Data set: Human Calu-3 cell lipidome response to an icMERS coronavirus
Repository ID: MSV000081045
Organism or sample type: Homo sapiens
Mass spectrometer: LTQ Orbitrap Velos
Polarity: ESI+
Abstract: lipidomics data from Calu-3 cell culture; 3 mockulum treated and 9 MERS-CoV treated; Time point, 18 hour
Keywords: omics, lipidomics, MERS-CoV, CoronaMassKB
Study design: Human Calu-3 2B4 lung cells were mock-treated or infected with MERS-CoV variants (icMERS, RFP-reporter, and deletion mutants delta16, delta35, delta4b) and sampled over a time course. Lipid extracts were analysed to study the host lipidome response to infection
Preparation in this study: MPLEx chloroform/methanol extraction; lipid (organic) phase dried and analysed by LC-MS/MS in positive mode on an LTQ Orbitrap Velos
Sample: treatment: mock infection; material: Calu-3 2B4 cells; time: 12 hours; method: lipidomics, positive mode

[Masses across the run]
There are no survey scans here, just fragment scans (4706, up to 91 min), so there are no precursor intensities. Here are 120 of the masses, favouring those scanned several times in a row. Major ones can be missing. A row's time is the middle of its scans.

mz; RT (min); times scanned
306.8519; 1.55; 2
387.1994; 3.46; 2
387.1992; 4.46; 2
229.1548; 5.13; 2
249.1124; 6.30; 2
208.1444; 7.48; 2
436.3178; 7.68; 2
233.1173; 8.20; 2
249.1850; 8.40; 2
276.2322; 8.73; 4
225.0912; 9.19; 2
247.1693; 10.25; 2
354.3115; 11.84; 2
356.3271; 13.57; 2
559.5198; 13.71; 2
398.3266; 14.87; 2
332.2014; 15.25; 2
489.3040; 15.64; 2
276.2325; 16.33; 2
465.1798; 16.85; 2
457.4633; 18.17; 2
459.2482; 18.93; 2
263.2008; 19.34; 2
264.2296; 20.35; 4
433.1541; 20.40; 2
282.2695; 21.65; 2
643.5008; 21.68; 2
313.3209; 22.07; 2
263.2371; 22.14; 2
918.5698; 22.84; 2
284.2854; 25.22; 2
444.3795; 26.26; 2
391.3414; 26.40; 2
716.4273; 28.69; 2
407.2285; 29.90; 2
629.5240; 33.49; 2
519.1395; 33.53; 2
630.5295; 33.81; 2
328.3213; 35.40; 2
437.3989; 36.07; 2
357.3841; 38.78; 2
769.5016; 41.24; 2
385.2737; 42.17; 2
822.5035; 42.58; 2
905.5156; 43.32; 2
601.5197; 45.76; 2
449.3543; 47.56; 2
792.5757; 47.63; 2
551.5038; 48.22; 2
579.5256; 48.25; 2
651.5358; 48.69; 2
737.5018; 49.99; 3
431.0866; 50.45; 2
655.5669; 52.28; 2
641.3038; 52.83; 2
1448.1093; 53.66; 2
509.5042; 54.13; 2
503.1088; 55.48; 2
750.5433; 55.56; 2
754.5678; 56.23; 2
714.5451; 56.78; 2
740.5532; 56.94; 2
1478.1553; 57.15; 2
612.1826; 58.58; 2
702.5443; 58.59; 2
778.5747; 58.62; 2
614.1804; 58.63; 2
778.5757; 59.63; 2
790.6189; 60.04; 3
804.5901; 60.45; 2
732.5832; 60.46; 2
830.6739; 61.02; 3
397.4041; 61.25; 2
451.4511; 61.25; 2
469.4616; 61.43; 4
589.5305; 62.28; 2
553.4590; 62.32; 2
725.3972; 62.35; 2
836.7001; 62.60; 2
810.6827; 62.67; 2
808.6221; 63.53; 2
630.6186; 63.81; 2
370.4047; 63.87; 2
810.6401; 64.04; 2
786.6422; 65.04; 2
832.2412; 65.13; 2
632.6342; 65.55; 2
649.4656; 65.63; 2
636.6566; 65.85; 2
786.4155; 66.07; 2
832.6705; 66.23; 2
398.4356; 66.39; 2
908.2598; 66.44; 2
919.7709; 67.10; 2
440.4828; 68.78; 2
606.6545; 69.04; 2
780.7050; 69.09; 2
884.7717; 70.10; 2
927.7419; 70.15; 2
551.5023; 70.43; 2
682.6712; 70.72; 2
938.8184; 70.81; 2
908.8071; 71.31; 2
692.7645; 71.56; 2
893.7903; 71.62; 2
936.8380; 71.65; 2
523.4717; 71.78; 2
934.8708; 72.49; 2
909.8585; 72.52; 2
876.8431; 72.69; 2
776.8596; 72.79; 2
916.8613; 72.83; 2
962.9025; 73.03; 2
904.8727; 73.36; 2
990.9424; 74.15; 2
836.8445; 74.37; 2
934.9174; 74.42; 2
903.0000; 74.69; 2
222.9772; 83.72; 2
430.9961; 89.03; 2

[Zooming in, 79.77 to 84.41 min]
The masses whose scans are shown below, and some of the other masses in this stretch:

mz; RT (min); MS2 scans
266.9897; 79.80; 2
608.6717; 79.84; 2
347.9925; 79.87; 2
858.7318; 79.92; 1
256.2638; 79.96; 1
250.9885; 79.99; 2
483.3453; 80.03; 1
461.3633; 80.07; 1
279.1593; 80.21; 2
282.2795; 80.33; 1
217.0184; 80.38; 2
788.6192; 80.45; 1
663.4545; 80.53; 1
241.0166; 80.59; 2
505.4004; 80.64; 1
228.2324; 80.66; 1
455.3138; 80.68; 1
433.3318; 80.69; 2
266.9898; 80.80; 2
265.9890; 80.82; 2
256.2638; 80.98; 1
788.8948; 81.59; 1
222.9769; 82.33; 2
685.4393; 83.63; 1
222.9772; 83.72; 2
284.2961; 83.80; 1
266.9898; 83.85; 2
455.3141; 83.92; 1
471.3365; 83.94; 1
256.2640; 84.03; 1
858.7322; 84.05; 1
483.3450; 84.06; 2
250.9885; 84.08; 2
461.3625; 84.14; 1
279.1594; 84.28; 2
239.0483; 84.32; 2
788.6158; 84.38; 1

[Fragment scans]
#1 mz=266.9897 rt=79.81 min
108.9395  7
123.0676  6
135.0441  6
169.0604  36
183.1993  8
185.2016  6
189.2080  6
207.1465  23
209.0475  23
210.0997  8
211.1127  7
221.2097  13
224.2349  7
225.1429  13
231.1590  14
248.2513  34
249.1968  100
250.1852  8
Likely inorganic or metal-containing ion. This scan alone may not settle the call. Confidence 0.78.

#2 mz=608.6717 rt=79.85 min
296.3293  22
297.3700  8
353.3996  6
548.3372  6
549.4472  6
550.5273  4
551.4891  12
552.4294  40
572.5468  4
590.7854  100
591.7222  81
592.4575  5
Likely inorganic or metal-containing ion. Confidence 0.80.

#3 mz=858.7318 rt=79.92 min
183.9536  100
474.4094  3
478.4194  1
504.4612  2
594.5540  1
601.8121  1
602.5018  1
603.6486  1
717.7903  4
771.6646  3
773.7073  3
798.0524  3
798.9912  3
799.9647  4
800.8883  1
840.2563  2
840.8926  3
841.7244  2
Best ion formula, uncertain: C50H101NO7P+. Another ion of the same compound would help confirm this. Much of the strong signal is not assigned to this ion.

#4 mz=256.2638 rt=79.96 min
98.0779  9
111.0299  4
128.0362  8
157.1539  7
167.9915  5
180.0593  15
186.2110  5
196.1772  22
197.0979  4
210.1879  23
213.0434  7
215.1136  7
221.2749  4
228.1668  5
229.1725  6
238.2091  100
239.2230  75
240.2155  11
Best ion formula, uncertain: C16H34NO+. Much of the strong signal is not assigned to this ion.

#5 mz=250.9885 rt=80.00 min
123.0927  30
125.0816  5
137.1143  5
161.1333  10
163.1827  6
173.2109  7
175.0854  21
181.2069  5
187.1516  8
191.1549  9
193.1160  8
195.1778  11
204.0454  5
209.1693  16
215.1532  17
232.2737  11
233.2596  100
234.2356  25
Likely inorganic or metal-containing ion. This scan alone may not settle the call. Confidence 0.78.

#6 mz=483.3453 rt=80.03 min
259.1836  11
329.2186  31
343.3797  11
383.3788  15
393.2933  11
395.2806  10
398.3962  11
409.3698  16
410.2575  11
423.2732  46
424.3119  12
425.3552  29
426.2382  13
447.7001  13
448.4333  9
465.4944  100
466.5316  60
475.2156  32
The ion is C29H48NaO4+. This scan alone may not settle the call.

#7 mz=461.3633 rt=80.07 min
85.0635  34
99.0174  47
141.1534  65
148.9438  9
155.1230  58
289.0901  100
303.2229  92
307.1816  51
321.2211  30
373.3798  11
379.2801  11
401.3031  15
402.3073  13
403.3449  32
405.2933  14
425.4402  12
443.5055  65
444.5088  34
Best ion formula, uncertain: C29H49O4+. This scan alone may not settle the call. Much of the strong signal is not assigned to this ion.

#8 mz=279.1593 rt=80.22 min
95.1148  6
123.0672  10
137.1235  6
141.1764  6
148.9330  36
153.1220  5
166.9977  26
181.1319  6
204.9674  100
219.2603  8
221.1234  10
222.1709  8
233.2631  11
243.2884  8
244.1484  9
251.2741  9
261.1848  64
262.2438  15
Best ion formula, uncertain: C16H23O4+. Much of the strong signal is not assigned to this ion.

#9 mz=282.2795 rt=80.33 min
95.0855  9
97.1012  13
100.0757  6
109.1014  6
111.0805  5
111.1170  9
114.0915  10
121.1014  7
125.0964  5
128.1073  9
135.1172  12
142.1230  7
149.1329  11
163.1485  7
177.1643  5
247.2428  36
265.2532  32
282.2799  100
A weak lead: FA 18:1 amide, C18H35NO, [M+H]+. Confidence 0.61.
Peak formulas, by exact mass: m/z 95.0855 C7H11+; m/z 97.1012 C7H13+; m/z 100.0757 C5H10NO+; m/z 109.1014 C8H13+; m/z 111.0805 C7H11O+; m/z 111.1170 C8H15+; m/z 114.0915 C6H12NO+; m/z 121.1014 C9H13+; m/z 125.0964 C8H13O+; m/z 128.1073 C7H14NO+; m/z 135.1172 C10H15+; m/z 142.1230 C8H16NO+; m/z 149.1329 C11H17+; m/z 247.2428 C18H31+ (H2O + NH3 lost); m/z 265.2532 C18H33O+ (NH3 lost); m/z 282.2799 C18H36NO+ precursor

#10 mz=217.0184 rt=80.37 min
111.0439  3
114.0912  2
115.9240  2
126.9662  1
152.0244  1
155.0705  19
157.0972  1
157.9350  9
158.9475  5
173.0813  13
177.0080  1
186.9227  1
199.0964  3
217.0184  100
No formula scored well. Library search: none.

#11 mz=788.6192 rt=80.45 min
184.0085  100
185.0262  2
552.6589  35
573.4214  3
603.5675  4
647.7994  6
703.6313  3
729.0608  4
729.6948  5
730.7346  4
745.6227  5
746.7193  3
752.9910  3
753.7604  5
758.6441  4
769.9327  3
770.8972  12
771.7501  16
Best ion formula, uncertain: C44H87NO8P+. This scan alone may not settle the call.

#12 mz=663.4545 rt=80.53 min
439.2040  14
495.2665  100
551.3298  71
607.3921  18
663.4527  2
[M+H]+ of C42H63O4P; best candidate, uncertain: Tris(2,4-di-tert-butylphenyl)phosphate, CC(C)(C)c1ccc(OP(=O)(Oc2ccc(C(C)(C)C)cc2C(C)(C)C)Oc2ccc(C(C)(C)C)cc2C(C)(C)C)c(C(C)(C)C)c1. Confidence 0.54.
Peak formulas, by exact mass: m/z 439.2040 C26H32O4P+; m/z 495.2665 C30H40O4P+; m/z 551.3298 C34H48O4P+; m/z 607.3921 C38H56O4P+ (C4H8 lost); m/z 663.4527 C42H64O4P+ precursor
Possible structures for C42H63O4P [M+H]+ (probability): Tris(2,4-di-tert-butylphenyl)phosphate, CC(C)(C)c1ccc(OP(=O)(Oc2ccc(C(C)(C)C)cc2C(C)(C)C)Oc2ccc(C(C)(C)C)cc2C(C)(C)C)c(C(C)(C)C)c1: 0.54; tris(3,5-ditert-butylphenyl) phosphate, CC(C)(C)c1cc(OP(=O)(Oc2cc(C(C)(C)C)cc(C(C)(C)C)c2)Oc2cc(C(C)(C)C)cc(C(C)(C)C)c2)cc(C(C)(C)C)c1: 0.04; not listed: 0.42

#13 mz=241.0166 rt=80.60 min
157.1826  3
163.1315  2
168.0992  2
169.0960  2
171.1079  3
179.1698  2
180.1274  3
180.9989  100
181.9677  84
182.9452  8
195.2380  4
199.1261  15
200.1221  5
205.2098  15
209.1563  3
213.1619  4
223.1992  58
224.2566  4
Likely inorganic or metal-containing ion. This scan alone may not settle the call. Confidence 0.78.

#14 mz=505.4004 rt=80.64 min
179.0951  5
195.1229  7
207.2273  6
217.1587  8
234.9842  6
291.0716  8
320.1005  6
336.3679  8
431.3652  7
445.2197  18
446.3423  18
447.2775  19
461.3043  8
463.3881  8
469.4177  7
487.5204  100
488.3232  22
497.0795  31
Best ion formula, uncertain: C30H53N2O4+. This scan alone may not settle the call. Much of the strong signal is not assigned to this ion.

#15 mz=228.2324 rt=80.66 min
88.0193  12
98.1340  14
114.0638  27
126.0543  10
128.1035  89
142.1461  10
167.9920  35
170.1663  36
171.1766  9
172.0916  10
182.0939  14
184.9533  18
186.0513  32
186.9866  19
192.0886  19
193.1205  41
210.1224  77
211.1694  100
Best ion formula, uncertain: C14H30NO+. Much of the strong signal is not assigned to this ion.

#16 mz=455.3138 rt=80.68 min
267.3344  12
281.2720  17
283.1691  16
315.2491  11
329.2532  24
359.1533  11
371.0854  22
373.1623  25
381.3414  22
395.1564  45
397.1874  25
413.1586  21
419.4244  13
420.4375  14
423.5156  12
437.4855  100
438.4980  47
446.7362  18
Best ion formula, uncertain: C27H44NaO4+. This scan alone may not settle the call.

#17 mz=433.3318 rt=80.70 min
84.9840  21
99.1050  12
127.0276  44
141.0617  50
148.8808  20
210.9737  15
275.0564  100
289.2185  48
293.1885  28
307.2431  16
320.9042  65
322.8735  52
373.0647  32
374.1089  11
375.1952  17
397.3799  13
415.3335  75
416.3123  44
Best ion formula, uncertain: C27H45O4+. This scan alone may not settle the call. Much of the strong signal is not assigned to this ion.

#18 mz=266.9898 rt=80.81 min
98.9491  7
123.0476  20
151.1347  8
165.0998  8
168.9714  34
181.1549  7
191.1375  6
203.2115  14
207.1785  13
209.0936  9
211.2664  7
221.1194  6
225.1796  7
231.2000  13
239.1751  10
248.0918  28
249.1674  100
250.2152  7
Likely inorganic or metal-containing ion. This scan alone may not settle the call. Confidence 0.78.

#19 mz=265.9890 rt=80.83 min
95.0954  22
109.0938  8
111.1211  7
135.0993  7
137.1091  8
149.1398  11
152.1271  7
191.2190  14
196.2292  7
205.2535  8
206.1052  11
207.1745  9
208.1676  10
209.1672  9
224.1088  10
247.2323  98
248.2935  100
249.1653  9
Likely inorganic or metal-containing ion. This scan alone may not settle the call. Confidence 0.78.

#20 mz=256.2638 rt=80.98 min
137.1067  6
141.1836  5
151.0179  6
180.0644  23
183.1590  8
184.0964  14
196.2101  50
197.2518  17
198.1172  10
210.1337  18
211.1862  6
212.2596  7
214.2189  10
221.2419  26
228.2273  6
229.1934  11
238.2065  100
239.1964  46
Best ion formula, uncertain: C16H34NO+. This scan alone may not settle the call. Much of the strong signal is not assigned to this ion.

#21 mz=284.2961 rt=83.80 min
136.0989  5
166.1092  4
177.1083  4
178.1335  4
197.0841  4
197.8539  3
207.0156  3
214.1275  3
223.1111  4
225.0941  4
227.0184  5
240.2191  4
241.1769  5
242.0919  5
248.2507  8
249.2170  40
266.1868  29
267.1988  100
Best ion formula, uncertain: C18H38NO+. This scan alone may not settle the call. Much of the strong signal is not assigned to this ion.

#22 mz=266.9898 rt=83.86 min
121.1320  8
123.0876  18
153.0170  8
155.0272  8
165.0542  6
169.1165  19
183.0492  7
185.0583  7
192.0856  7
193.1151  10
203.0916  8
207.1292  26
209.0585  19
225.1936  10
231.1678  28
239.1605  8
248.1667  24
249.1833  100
Likely inorganic or metal-containing ion. This scan alone may not settle the call. Confidence 0.78.

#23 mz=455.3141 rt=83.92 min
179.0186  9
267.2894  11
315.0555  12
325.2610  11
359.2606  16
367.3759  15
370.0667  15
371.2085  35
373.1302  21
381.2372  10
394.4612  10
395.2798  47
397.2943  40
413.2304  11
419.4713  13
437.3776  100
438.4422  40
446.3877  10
Best ion formula, uncertain: C27H44NaO4+. This scan alone may not settle the call.

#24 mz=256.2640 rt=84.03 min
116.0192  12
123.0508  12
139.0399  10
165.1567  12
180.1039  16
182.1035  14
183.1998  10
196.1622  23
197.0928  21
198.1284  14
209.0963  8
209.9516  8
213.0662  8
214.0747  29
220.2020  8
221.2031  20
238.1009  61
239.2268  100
Best ion formula, uncertain: C16H34NO+. This scan alone may not settle the call. Much of the strong signal is not assigned to this ion.

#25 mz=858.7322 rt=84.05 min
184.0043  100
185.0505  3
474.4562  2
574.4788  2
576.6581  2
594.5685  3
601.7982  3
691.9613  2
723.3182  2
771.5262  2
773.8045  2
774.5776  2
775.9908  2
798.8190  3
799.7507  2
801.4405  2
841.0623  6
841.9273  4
Best ion formula, uncertain: C50H101NO7P+. This scan alone may not settle the call.

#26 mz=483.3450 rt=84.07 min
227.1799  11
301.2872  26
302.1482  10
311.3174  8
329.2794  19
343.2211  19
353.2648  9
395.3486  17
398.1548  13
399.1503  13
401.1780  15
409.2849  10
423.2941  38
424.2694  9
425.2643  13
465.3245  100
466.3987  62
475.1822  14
Best ion formula, uncertain: C29H48NaO4+. Another ion of the same compound would help confirm this.

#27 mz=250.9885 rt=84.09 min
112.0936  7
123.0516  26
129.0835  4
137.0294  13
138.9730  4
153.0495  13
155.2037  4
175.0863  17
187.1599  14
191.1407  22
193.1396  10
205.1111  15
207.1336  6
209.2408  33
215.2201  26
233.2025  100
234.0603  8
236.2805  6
Likely inorganic or metal-containing ion. This scan alone may not settle the call. Confidence 0.78.

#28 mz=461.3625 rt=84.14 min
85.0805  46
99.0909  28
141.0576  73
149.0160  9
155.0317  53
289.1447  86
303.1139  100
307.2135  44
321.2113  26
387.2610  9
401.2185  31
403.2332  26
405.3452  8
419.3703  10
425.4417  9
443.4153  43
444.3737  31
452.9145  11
Best ion formula, uncertain: C29H49O4+. This scan alone may not settle the call. Much of the strong signal is not assigned to this ion.

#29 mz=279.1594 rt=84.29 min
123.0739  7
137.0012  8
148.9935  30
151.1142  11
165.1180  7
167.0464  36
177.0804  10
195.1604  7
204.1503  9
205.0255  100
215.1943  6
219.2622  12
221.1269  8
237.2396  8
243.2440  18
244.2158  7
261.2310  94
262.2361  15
The ion is C16H23O4+. This scan alone may not settle the call. Much of the strong signal is not assigned to this ion.

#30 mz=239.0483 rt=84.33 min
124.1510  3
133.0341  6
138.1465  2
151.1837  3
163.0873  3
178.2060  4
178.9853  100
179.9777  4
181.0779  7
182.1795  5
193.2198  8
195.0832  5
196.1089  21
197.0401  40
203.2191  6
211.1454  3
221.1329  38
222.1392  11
Likely inorganic or metal-containing ion. This scan alone may not settle the call. Confidence 0.77.

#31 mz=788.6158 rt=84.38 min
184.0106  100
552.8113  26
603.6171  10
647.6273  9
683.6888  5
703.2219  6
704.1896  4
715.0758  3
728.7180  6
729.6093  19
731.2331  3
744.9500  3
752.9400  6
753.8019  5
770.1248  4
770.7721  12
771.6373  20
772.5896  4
Best ion formula, uncertain: C44H87NO8P+. This scan alone may not settle the call.

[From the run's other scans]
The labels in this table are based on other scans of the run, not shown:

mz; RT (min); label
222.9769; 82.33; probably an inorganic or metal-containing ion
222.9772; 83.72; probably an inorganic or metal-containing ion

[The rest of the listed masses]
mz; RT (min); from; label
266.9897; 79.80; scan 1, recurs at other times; probably an inorganic or metal-containing ion (perhaps background, or a peak's tail)
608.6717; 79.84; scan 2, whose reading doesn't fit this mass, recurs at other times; unknown (perhaps background, or a peak's tail)
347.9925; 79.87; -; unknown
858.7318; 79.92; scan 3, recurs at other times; tentatively C50H101NO7P+ (the spectrum may be mixed) (perhaps background, or a peak's tail)
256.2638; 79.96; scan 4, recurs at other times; tentatively C16H34NO+ (the spectrum may be mixed) (perhaps background, or a peak's tail)
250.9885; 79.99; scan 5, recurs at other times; probably an inorganic or metal-containing ion (perhaps background, or a peak's tail)
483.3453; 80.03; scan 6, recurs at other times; probably C29H48NaO4+ (perhaps background, or a peak's tail)
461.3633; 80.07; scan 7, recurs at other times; tentatively C29H49O4+ (the spectrum may be mixed) (perhaps background, or a peak's tail)
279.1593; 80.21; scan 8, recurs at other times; tentatively C16H23O4+ (the spectrum may be mixed) (perhaps background, or a peak's tail)
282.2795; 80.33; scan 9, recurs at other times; tentatively FA 18:1 amide, C18H35NO [M+H]+, usually a lab contaminant (perhaps background, or a peak's tail)
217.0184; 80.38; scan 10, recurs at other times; unknown (perhaps background, or a peak's tail)
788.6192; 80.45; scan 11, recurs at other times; tentatively C44H87NO8P+ (perhaps background, or a peak's tail)
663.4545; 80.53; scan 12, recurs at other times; tentatively Tris(2,4-di-tert-butylphenyl)phosphate, C42H63O4P [M+H]+, usually a lab contaminant (perhaps background, or a peak's tail)
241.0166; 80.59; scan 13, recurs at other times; probably an inorganic or metal-containing ion (perhaps background, or a peak's tail)
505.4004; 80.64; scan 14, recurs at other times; tentatively C30H53N2O4+ (the spectrum may be mixed) (perhaps background, or a peak's tail)
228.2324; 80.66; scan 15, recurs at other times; tentatively C14H30NO+ (the spectrum may be mixed) (perhaps background, or a peak's tail)
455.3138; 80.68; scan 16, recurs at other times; tentatively C27H44NaO4+ (perhaps background, or a peak's tail)
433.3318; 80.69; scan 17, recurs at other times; tentatively C27H45O4+ (the spectrum may be mixed) (perhaps background, or a peak's tail)
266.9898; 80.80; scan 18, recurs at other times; probably an inorganic or metal-containing ion (perhaps background, or a peak's tail)
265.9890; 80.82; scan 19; probably an inorganic or metal-containing ion
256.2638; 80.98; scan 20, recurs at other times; tentatively C16H34NO+ (the spectrum may be mixed) (perhaps background, or a peak's tail)
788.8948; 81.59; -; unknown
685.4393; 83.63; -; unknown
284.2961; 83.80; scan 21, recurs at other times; tentatively C18H38NO+ (the spectrum may be mixed) (perhaps background, or a peak's tail)
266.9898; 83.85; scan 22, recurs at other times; probably an inorganic or metal-containing ion (perhaps background, or a peak's tail)
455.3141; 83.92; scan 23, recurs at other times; tentatively C27H44NaO4+ (perhaps background, or a peak's tail)
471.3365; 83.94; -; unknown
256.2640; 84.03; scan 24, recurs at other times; tentatively C16H34NO+ (the spectrum may be mixed) (perhaps background, or a peak's tail)
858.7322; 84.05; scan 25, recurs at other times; tentatively C50H101NO7P+ (perhaps background, or a peak's tail)
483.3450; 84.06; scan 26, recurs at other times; tentatively C29H48NaO4+ (perhaps background, or a peak's tail)
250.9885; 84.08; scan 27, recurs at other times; probably an inorganic or metal-containing ion (perhaps background, or a peak's tail)
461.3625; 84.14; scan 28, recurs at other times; tentatively C29H49O4+ (the spectrum may be mixed) (perhaps background, or a peak's tail)
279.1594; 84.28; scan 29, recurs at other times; probably C16H23O4+ (the spectrum may be mixed) (perhaps background, or a peak's tail)
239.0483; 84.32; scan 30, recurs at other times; probably an inorganic or metal-containing ion (perhaps background, or a peak's tail)
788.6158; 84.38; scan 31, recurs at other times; tentatively C44H87NO8P+ (perhaps background, or a peak's tail)